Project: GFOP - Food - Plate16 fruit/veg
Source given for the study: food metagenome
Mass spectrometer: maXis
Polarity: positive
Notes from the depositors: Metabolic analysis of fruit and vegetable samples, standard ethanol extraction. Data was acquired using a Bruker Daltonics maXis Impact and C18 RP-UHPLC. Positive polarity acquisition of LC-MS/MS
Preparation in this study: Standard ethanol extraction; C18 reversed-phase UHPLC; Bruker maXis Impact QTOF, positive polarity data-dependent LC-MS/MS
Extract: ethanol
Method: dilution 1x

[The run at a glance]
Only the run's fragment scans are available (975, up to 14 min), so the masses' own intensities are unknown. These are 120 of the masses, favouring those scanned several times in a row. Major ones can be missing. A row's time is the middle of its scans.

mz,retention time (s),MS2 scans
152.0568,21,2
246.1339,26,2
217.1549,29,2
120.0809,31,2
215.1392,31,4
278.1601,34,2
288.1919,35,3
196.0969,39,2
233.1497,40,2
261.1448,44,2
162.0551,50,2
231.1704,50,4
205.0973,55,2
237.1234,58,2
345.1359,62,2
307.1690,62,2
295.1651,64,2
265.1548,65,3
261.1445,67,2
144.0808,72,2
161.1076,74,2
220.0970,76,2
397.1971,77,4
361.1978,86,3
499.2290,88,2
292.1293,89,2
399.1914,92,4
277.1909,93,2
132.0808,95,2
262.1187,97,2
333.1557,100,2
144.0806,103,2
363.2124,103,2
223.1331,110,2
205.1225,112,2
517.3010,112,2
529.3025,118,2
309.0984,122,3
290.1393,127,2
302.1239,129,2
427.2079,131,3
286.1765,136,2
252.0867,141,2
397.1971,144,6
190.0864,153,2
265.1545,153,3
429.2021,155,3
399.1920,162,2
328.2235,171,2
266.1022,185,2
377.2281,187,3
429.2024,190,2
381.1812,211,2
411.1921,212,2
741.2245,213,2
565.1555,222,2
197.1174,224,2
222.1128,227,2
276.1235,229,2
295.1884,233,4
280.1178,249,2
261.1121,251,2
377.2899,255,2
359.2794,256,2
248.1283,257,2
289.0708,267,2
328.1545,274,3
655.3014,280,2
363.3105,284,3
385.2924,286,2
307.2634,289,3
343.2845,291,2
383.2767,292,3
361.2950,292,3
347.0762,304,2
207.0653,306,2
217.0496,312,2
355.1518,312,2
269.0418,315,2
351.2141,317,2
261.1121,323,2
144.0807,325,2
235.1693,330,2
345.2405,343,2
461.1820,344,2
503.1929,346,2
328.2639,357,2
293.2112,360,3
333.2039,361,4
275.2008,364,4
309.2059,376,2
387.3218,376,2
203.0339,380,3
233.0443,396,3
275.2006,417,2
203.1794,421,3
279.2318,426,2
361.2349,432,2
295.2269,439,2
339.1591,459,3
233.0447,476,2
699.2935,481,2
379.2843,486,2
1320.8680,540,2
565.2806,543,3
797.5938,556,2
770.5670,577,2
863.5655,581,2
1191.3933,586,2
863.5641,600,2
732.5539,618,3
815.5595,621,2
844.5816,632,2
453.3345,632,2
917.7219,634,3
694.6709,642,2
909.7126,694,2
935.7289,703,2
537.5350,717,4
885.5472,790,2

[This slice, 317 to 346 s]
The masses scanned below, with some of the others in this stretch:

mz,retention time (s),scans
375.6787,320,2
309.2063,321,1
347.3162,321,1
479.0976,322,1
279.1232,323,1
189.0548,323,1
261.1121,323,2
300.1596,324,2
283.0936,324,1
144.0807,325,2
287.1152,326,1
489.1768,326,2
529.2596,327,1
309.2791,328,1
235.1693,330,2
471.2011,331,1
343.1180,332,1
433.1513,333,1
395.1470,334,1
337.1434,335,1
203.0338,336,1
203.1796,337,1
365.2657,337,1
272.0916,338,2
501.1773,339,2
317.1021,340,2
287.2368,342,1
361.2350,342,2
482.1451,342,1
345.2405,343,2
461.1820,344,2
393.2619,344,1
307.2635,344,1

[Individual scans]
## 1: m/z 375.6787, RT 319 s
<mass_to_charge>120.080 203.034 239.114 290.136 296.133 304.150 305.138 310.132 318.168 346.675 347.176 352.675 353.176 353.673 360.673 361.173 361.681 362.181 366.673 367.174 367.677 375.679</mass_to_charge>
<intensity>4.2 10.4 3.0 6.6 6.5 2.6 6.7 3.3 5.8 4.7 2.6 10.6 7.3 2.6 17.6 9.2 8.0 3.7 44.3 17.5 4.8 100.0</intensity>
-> Fragments with one fitting formula: 120.080 C8H10N+.

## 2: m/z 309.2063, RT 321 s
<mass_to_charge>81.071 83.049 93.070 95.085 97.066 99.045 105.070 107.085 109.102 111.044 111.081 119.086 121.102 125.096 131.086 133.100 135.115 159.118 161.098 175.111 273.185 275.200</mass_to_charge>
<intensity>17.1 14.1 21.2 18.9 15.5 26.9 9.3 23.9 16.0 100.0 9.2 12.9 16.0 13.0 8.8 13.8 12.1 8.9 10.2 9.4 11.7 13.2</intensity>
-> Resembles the [M+H-H2O]+ spectrum of FA 18:3;O2 (m/z 293.2111); the precursor differs by +O. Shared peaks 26, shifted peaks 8. Ion formula C18H29O4+. The link is tentative.
Peak formulas, by exact mass:
  81.071 C6H9+
  83.049 C5H7O+
  93.070 C7H9+
  95.085 C7H11+
  99.045 C5H7O2+
  105.070 C8H9+
  107.085 C8H11+
  109.102 C8H13+
  111.044 C6H7O2+ (C12H22O2 lost)
  111.081 C7H11O+ (C11H18O3 lost)
  119.086 C9H11+ (C9H18O4 lost)
  121.102 C9H13+ (C9H16O4 lost)
  125.096 C8H13O+ (C10H16O3 lost)
  131.086 C10H11+ (C8H18O4 lost)
  133.100 C10H13+ (C8H16O4 lost)

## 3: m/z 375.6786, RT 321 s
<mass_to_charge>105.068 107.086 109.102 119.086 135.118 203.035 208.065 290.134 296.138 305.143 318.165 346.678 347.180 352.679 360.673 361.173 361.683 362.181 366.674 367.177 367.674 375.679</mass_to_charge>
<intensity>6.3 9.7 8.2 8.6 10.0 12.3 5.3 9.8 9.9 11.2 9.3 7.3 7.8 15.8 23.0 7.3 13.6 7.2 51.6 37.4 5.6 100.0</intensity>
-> Fragments with one fitting formula: 119.086 C9H11+, 109.102 C8H13+, 107.086 C8H11+.

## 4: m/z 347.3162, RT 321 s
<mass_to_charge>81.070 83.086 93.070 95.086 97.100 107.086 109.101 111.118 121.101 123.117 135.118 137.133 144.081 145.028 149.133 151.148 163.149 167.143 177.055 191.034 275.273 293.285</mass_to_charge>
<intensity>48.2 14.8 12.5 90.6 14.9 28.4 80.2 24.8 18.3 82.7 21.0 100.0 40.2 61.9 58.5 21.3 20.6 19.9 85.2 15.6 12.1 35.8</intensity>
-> Mass differences fit 3 H2O to 293.285. Fragments with one fitting formula: 144.081 C10H10N+, 137.133 C10H17+, 123.117 C9H15+, 121.101 C9H13+, 109.101 C8H13+, 107.086 C8H11+, 95.086 C7H11+, 93.070 C7H9+, 83.086 C6H11+, 81.070 C6H9+.

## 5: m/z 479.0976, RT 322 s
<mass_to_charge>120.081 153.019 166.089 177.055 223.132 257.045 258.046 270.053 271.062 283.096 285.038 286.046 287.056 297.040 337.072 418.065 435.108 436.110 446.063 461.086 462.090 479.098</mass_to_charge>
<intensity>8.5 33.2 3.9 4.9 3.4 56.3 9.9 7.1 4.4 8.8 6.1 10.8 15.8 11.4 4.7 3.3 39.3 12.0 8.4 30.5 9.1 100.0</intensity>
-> Mass differences fit H2O to 461.086, CO2 to 435.108. Fragments with one fitting formula: 120.081 C8H10N+.

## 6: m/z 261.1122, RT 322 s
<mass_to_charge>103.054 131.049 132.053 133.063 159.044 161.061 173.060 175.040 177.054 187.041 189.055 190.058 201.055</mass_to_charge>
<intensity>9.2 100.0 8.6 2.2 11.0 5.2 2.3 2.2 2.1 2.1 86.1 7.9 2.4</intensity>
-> Ion C15H17O4+, likely [M+H]+ of C15H16O4; structure open. Estimated probability 0.74.
Peak formulas, by exact mass:
  103.054 C8H7+ (C7H10O4 lost)
  131.049 C9H7O+ (C6H10O3 lost)
  159.044 C10H7O2+ (C5H10O2 lost)
  161.061 C10H9O2+ (C5H8O2 lost)
  189.055 C11H9O3+ (C4H8O lost)
Structure candidates, most likely first:
  Meranzin, COc1ccc2ccc(=O)oc2c1CC(O)C(C)(C)O as [M+H-H2O]+, p=0.13
  Isomeranzin, COc1ccc2ccc(=O)oc2c1CC(=O)C(C)C as [M+H]+, p=0.09
  Meranzin, COc1ccc2ccc(=O)oc2c1CC1OC1(C)C as [M+H]+, p=0.08
  none of these, p=0.70

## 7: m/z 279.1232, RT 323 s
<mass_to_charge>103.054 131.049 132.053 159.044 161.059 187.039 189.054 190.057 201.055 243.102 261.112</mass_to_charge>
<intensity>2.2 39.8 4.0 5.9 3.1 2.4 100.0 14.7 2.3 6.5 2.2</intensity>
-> Level 2: Meranzin | C15H18O5 | [M+H]+ | COc1ccc2ccc(=O)oc2c1CC(O)C(C)(C)O Isomers are not excluded.
Peak formulas, by exact mass:
  131.049 C9H7O+ (C6H12O4 lost)
  159.044 C10H7O2+ (C5H12O3 lost)
  161.059 C10H9O2+ (C5H10O3 lost)
  189.054 C11H9O3+ (*Cc1c(OC)ccc2ccc(=O)oc12)
  201.055 C12H9O3+
  243.102 C15H15O3+ (2 H2O lost)

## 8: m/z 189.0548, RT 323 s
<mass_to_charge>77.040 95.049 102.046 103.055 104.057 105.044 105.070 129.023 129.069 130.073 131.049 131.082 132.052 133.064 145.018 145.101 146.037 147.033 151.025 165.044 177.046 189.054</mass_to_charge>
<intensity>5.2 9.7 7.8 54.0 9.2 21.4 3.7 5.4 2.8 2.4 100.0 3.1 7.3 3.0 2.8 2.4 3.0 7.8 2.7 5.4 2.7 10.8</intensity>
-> The ion is C11H9O3+. Possibly formed in the source. Estimated probability 0.97.
Peak formulas, by exact mass:
  103.055 C8H7+ (C3H2O3 lost)
  131.049 C9H7O+ (C2H2O2 lost)
  189.054 C11H9O3+ (precursor)

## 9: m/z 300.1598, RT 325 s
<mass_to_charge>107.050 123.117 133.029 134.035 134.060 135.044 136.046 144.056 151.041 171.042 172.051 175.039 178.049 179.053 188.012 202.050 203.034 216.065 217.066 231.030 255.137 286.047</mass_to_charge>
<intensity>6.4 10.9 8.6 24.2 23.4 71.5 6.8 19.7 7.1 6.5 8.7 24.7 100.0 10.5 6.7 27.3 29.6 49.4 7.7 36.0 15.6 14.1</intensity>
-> Ion C18H22NO3+, likely [M+H]+ of C18H21NO3; structure open. Estimated probability 0.72.
Peak formulas, by exact mass:
  123.117 C9H15+ (C9H7NO3 lost)
  133.029 C8H5O2+ (C10H17NO lost)
  134.035 C8H6O2+•
  134.060 C8H8NO+ (C10H14O2 lost)
  135.044 C8H7O2+ (C10H15NO lost)
  144.056 C10H8O+•
  175.039 C10H7O3+ (C8H15N lost)
  178.049 C9H8NO3+ (C9H14 lost)
  202.050 C11H8NO3+ (C7H14 lost)
  216.065 C12H10NO3+ (C6H12 lost)
  255.137 C17H19O2+ (CH3NO lost)
Structure candidates for C18H21NO3 [M+H]+, most likely first:
  CC(C)=CCCC1(C)C=Cc2c(O)cc3c(c2O1)CNC3=O (in silico), p=0.08
  CC(C)=CCCC1(C)C=Cc2c(cc3c(c2O)CNC3=O)O1 (in silico), p=0.03
  C=C1Cc2oc(=O)cc(CCCC3(C4CC4)CC3)c2C(=O)N1, p=0.03
  none of these, p=0.86

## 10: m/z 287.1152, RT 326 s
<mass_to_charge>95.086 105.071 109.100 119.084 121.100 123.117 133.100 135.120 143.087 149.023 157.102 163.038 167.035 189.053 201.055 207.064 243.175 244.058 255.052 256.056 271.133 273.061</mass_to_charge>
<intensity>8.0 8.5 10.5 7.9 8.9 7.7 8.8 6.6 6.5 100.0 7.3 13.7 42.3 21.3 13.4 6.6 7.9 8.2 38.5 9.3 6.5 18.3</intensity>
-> Tentatively N-[2-(1H-indol-3-yl)ethyl]benzamide, O=C(NCCc1c[nH]c2ccccc12)c1ccccc1 (C17H16N2O, [M+Na]+). Another ion of the same compound would help confirm this. Estimated probability 0.67.
Peak formulas, by exact mass:
  95.086 C7H11+ (C10H5N2NaO lost)
  105.071 C8H9+ (C9H7N2NaO lost)
  167.035 C9H6NNaO+•
  201.055 C13H8NNa+•

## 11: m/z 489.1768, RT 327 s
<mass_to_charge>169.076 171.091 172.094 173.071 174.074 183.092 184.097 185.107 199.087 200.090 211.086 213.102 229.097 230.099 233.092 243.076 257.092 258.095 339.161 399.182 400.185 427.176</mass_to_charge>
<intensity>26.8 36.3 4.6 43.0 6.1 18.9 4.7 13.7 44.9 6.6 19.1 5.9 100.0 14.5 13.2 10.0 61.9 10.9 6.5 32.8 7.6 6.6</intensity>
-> Ion C26H25N4O6+, likely [M+H]+ of C26H24N4O6; structure open. Estimated probability 0.93.
Peak formulas, by exact mass:
  169.076 C11H9N2+
  171.091 C11H11N2+
  173.071 C10H9N2O+
  183.092 C12H11N2+
  185.107 C12H13N2+
  199.087 C12H11N2O+
  211.086 C13H11N2O+
  213.102 C13H13N2O+
  229.097 C13H13N2O2+
  233.092 C12H13N2O3+
  243.076 C13H11N2O3+
  257.092 C14H13N2O3+
  339.161 C22H19N4+ (C4H6O6 lost)
  399.182 C24H23N4O2+ (C2H2O4 lost)
  427.176 C25H23N4O3+ (CH2O3 lost)
Structure candidates for C26H24N4O6 [M+H]+, most likely first:
  CC(=O)OC(C)c1nc2ccccc2c(=O)n1C1CC2(OC1=O)c1ccccc1N1C(=O)C(C)NC12 (in silico), p=0.13
  Nortryptoquivalone, CC(C)C(=O)c1nc2ccccc2c(=O)n1C1CC2(OC1=O)c1ccccc1N1C(=O)C(C)N(O)C12, p=0.06
  none of these, p=0.81

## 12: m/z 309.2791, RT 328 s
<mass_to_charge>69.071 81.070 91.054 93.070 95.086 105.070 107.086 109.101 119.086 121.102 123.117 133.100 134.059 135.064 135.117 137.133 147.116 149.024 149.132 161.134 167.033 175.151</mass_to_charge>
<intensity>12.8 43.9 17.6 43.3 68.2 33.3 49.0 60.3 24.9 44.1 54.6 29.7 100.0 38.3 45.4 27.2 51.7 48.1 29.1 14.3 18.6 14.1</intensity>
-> Ion C20H37O2+, likely [M+H]+ of C20H36O2; structure open. Estimated probability 0.86.
Peak formulas, by exact mass:
  81.070 C6H9+
  91.054 C7H7+
  93.070 C7H9+
  95.086 C7H11+
  105.070 C8H9+
  107.086 C8H11+
  109.101 C8H13+
  119.086 C9H11+
  121.102 C9H13+ (C11H24O2 lost)
  123.117 C9H15+ (C11H22O2 lost)
  135.117 C10H15+ (C10H22O2 lost)
  137.133 C10H17+ (C10H20O2 lost)
  147.116 C11H15+
  149.132 C11H17+ (C9H20O2 lost)

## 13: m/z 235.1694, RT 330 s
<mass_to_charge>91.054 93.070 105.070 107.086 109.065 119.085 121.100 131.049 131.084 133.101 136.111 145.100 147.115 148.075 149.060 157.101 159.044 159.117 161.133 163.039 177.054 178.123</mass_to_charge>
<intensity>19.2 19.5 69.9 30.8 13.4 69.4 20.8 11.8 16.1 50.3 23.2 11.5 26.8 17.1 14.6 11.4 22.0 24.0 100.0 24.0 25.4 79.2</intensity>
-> The ion is C15H23O2+. Estimated probability 1.00.
Peak formulas, by exact mass:
  91.054 C7H7+ (C8H16O2 lost)
  93.070 C7H9+ (C8H14O2 lost)
  105.070 C8H9+ (C7H14O2 lost)
  107.086 C8H11+ (C7H12O2 lost)
  109.065 C7H9O+ (C8H14O lost)
  119.085 C9H11+ (C6H12O2 lost)
  133.101 C10H13+ (C5H10O2 lost)
  145.100 C11H13+ (C4H10O2 lost)
  149.060 C9H9O2+ (C6H14 lost)
  157.101 C12H13+
  159.117 C12H15+ (C3H8O2 lost)
  161.133 C12H17+ (C3H6O2 lost)

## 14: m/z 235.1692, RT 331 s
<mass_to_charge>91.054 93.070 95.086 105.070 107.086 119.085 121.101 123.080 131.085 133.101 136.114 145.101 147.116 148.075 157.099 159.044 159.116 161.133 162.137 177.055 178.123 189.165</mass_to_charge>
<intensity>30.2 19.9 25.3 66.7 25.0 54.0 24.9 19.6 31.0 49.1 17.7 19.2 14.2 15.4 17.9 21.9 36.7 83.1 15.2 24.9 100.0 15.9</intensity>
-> Ion C15H23O2+, likely [M+H]+ of C15H22O2; structure open. Estimated probability 0.82.
Peak formulas, by exact mass:
  91.054 C7H7+ (C8H16O2 lost)
  93.070 C7H9+ (C8H14O2 lost)
  95.086 C7H11+ (C8H12O2 lost)
  105.070 C8H9+ (C7H14O2 lost)
  107.086 C8H11+ (C7H12O2 lost)
  119.085 C9H11+ (C6H12O2 lost)
  121.101 C9H13+ (C6H10O2 lost)
  123.080 C8H11O+ (C7H12O lost)
  131.085 C10H11+ (C5H12O2 lost)
  133.101 C10H13+ (C5H10O2 lost)
  145.101 C11H13+ (C4H10O2 lost)
  159.116 C12H15+ (C3H8O2 lost)
  161.133 C12H17+ (C3H6O2 lost)
  189.165 C14H21+ (CH2O2 lost)

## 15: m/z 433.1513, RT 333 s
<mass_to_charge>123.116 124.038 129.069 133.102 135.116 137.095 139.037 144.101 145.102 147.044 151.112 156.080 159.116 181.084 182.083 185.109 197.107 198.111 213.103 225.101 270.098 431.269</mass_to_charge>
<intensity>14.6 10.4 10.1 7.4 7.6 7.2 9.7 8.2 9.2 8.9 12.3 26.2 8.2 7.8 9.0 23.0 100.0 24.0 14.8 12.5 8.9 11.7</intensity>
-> Ion C23H21N4O5+, likely [M+H]+ of C23H20N4O5; structure open. Estimated probability 0.78.
Peak formulas, by exact mass:
  124.038 C6H6NO2+
  133.102 C10H13+
  137.095 C9H13O+
  147.044 C9H7O2+
  156.080 C11H10N+
  159.116 C12H15+
  197.107 C13H13N2+
  213.103 C13H13N2O+

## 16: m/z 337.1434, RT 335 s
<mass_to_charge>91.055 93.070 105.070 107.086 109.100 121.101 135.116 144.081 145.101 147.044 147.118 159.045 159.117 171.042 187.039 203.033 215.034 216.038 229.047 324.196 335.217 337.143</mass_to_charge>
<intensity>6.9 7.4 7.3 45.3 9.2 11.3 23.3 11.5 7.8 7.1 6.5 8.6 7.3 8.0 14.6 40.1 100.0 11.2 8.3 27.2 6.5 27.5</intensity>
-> The ion is C21H21O4+. Estimated probability 1.00.
Peak formulas, by exact mass:
  93.070 C7H9+
  105.070 C8H9+
  107.086 C8H11+
  121.101 C9H13+
  135.116 C10H15+
  145.101 C11H13+ (C10H8O4 lost)
  147.044 C9H7O2+ (C12H14O2 lost)
  159.045 C10H7O2+ (C11H14O2 lost)
  159.117 C12H15+ (C9H6O4 lost)
  187.039 C11H7O3+ (C10H14O lost)
  215.034 C12H7O4+ (C9H14 lost)
  337.143 C21H21O4+ (precursor)

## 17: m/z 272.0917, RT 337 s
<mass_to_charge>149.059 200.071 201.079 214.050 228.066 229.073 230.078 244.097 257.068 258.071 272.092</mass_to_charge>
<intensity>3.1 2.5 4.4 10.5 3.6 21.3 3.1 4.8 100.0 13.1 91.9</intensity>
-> Ion C15H14NO4+, likely [M+H]+ of C15H13NO4; structure open. Estimated probability 0.98.
Peak formulas, by exact mass:
  214.050 C12H8NO3+ (C3H6O lost)
  229.073 C13H11NO3+•
  244.097 C14H14NO3+ (CO lost)
  257.068 C14H11NO4+•
  272.092 C15H14NO4+ (precursor)
Structure candidates for C15H13NO4 [M+H]+, most likely first:
  6,8-dimethoxy-3-methyl-9H-carbazole-1,4-dione, COc1cc(OC)c2[nH]c3c(c2c1)C(=O)C(C)=CC3=O, p=0.10
  5,7-dimethoxy-3-methyl-9H-carbazole-1,4-dione, COc1cc(OC)c2c3c([nH]c2c1)C(=O)C=C(C)C3=O, p=0.07
  3,6-dimethoxy-2-methyl-9H-carbazole-1,4-dione, COC1=C(C)C(=O)c2[nH]c3ccc(OC)cc3c2C1=O, p=0.04
  8-hydroxy-3,7-dimethoxy-4-methylindeno[1,2-b]pyridin-5-one, COc1cc2c(cc1O)-c1ncc(OC)c(C)c1C2=O, p=0.03
  none of these, p=0.76

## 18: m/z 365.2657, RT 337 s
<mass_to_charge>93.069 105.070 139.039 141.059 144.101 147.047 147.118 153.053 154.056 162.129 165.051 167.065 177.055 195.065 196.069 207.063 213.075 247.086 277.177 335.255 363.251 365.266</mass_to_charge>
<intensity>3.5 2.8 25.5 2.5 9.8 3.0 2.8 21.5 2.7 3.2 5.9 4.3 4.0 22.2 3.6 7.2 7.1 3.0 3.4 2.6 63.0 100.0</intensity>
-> Fragments with one fitting formula: 139.039 C7H7O3+, 93.069 C7H9+.

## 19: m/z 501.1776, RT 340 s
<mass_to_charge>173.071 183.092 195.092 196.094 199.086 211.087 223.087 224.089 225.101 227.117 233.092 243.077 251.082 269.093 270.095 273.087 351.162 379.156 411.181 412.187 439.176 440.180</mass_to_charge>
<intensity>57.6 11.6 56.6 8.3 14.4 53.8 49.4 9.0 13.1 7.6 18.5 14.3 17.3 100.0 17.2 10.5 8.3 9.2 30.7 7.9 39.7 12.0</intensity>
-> Likely calcium adduct ion: CaC17H36N3O9Cl+. Estimated probability 0.52.

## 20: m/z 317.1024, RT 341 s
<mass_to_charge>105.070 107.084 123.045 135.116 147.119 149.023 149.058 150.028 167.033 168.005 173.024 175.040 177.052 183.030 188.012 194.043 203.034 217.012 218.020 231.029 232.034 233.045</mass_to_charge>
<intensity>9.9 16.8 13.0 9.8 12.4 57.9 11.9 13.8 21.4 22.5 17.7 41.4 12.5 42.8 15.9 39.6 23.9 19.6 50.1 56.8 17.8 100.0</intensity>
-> Tentatively Byakangelicol, COc1c2ccoc2c(OCC2OC2(C)C)c2oc(=O)ccc12 (C17H16O6, [M+H]+). Estimated probability 0.58.
Peak formulas, by exact mass:
  105.070 C8H9+
  123.045 C7H7O2+ (C10H10O4 lost)
  149.023 C8H5O3+ (C9H12O3 lost)
  167.033 C8H7O4+ (C9H10O2 lost)
  168.005 C7H4O5+•
  175.040 C10H7O3+ (C7H10O3 lost)
  183.030 C8H7O5+ (C9H10O lost)
  203.034 C11H7O4+ (C6H10O2 lost)
  218.020 C11H6O5+•
  231.029 C12H7O5+ (C5H10O lost)
  233.045 C12H9O5+ (C5H8O lost)
Structure candidates for C17H16O6 [M+H]+, most likely first:
  Byakangelicol, COc1c2ccoc2c(OCC2OC2(C)C)c2oc(=O)ccc12, p=0.58
  COc1c2occc2c(OCC2OC2(C)C)c2ccc(=O)oc12, p=0.05
  Isobyakangelicol, COc1c2ccoc2c(OCC(=O)C(C)C)c2oc(=O)ccc12, p=0.04
  Apaensin, C=C(C)C(O)COc1c2ccoc2c(OC)c2oc(=O)ccc12, p=0.03
  none of these, p=0.30

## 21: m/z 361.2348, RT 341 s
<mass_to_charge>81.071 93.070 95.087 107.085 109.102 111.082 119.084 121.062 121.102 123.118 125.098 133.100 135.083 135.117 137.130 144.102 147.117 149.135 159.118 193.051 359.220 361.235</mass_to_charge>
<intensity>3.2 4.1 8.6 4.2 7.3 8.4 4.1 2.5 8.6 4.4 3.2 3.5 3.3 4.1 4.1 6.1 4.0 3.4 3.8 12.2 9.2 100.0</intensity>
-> Ion C20H34NaO4+, likely [M+Na]+ of C20H34O4; structure open.

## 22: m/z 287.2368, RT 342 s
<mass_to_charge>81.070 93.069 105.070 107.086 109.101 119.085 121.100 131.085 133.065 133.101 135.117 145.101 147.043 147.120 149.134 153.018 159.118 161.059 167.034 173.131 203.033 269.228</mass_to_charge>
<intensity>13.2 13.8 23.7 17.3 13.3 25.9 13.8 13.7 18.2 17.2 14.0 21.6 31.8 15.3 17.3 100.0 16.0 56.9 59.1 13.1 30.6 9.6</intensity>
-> The ion is C20H31O+. Much of the strong signal is not assigned to this ion.

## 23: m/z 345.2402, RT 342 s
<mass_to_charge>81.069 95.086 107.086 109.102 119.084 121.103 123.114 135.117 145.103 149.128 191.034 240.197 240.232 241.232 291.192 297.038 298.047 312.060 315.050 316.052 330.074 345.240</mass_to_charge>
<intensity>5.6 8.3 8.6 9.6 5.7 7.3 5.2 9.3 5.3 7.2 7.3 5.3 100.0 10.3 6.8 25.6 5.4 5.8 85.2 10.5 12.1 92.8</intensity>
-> Fragments with one fitting formula: 135.117 C10H15+, 107.086 C8H11+.

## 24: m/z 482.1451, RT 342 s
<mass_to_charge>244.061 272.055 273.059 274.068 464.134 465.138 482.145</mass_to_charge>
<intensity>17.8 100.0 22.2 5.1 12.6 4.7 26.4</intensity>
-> Ion C25H24NO9+, likely [M+H]+ of C25H23NO9; structure open. Estimated probability 0.97.
Peak formulas, by exact mass:
  244.061 C13H10NO4+
  272.055 C14H10NO5+
  464.134 C25H22NO8+ (H2O lost)
  482.145 C25H24NO9+ (precursor)

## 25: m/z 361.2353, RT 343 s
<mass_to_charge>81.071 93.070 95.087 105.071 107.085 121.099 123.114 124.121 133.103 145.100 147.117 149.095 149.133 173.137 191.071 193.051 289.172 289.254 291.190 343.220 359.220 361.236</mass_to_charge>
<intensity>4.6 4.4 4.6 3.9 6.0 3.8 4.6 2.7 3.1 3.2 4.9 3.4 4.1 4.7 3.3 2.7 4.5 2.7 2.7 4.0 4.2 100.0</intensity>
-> Ion C20H34NaO4+, likely [M+Na]+ of C20H34O4; structure open.

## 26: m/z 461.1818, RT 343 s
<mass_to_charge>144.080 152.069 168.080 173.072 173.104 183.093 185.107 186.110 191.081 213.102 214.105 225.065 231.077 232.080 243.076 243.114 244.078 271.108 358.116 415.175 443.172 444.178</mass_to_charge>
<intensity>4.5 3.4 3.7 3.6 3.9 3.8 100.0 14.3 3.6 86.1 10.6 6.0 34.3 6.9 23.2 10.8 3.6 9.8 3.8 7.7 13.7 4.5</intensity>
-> Ion C25H25N4O5+, likely [M+H]+ of C25H24N4O5; structure open. Estimated probability 0.90.
Peak formulas, by exact mass:
  144.080 C10H10N+
  185.107 C12H13N2+
  213.102 C13H13N2O+
  231.077 C12H11N2O3+
  243.076 C13H11N2O3+
  243.114 C14H15N2O2+
  271.108 C15H15N2O3+ (C10H10N2O2 lost)
  443.172 C25H23N4O4+ (H2O lost)

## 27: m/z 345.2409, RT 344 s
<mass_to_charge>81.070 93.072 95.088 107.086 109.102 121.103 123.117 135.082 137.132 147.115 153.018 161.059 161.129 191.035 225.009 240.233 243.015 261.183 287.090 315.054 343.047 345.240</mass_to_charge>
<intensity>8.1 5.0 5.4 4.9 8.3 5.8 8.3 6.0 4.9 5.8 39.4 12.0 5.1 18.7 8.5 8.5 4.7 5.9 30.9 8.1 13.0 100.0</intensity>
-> Fragments with one fitting formula: 123.117 C9H15+, 109.102 C8H13+, 107.086 C8H11+, 81.070 C6H9+.

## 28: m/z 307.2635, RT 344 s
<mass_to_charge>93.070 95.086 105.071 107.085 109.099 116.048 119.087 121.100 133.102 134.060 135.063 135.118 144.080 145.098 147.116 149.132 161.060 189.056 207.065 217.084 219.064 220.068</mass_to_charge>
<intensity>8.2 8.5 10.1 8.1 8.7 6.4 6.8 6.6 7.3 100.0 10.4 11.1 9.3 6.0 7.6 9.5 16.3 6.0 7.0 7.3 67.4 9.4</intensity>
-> Fragments with one fitting formula: 149.132 C11H17+, 133.102 C10H13+, 107.085 C8H11+, 95.086 C7H11+, 93.070 C7H9+.

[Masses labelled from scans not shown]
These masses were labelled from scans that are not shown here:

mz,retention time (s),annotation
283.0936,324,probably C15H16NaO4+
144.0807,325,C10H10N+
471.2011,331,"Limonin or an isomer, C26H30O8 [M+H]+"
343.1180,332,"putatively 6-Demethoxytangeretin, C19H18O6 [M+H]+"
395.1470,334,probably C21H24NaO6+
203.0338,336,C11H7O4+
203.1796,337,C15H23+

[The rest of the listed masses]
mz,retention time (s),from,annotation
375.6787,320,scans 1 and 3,unassigned
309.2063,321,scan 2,C18H29O4+
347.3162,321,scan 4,unassigned
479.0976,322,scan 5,unassigned
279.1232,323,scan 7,"putatively Meranzin, C15H18O5 [M+H]+"
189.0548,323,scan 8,probably C11H9O3+
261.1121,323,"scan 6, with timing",probably [M+H-H2O]+ of the molecule that gives 279.1232 (putatively Meranzin)
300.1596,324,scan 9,probably C18H21NO3 [M+H]+
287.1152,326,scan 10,"tentatively N-[2-(1H-indol-3-yl)ethyl]benzamide, C17H16N2O [M+Na]+"
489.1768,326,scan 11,probably C26H24N4O6 [M+H]+
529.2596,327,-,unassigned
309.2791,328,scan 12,probably C20H36O2 [M+H]+
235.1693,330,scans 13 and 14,probably C15H22O2 [M+H]+
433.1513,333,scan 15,probably C23H20N4O5 [M+H]+
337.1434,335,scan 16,C21H21O4+
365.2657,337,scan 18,unassigned
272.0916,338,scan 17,probably C15H13NO4 [M+H]+
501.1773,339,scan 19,probably a calcium adduct ion
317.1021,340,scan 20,"tentatively Byakangelicol, C17H16O6 [M+H]+"
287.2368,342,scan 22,probably C20H31O+ (the spectrum may be mixed)
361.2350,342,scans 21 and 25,probably C20H34O4 [M+Na]+
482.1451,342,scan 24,probably C25H23NO9 [M+H]+
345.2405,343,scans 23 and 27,unassigned
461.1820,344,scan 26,probably C25H24N4O5 [M+H]+
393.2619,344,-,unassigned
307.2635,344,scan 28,unassigned

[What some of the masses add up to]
- At 323 s, 2 masses probably come from one molecule, putatively Meranzin (C15H18O5): 279.1232 [M+H]+ and 261.1121 [M+H-H2O]+.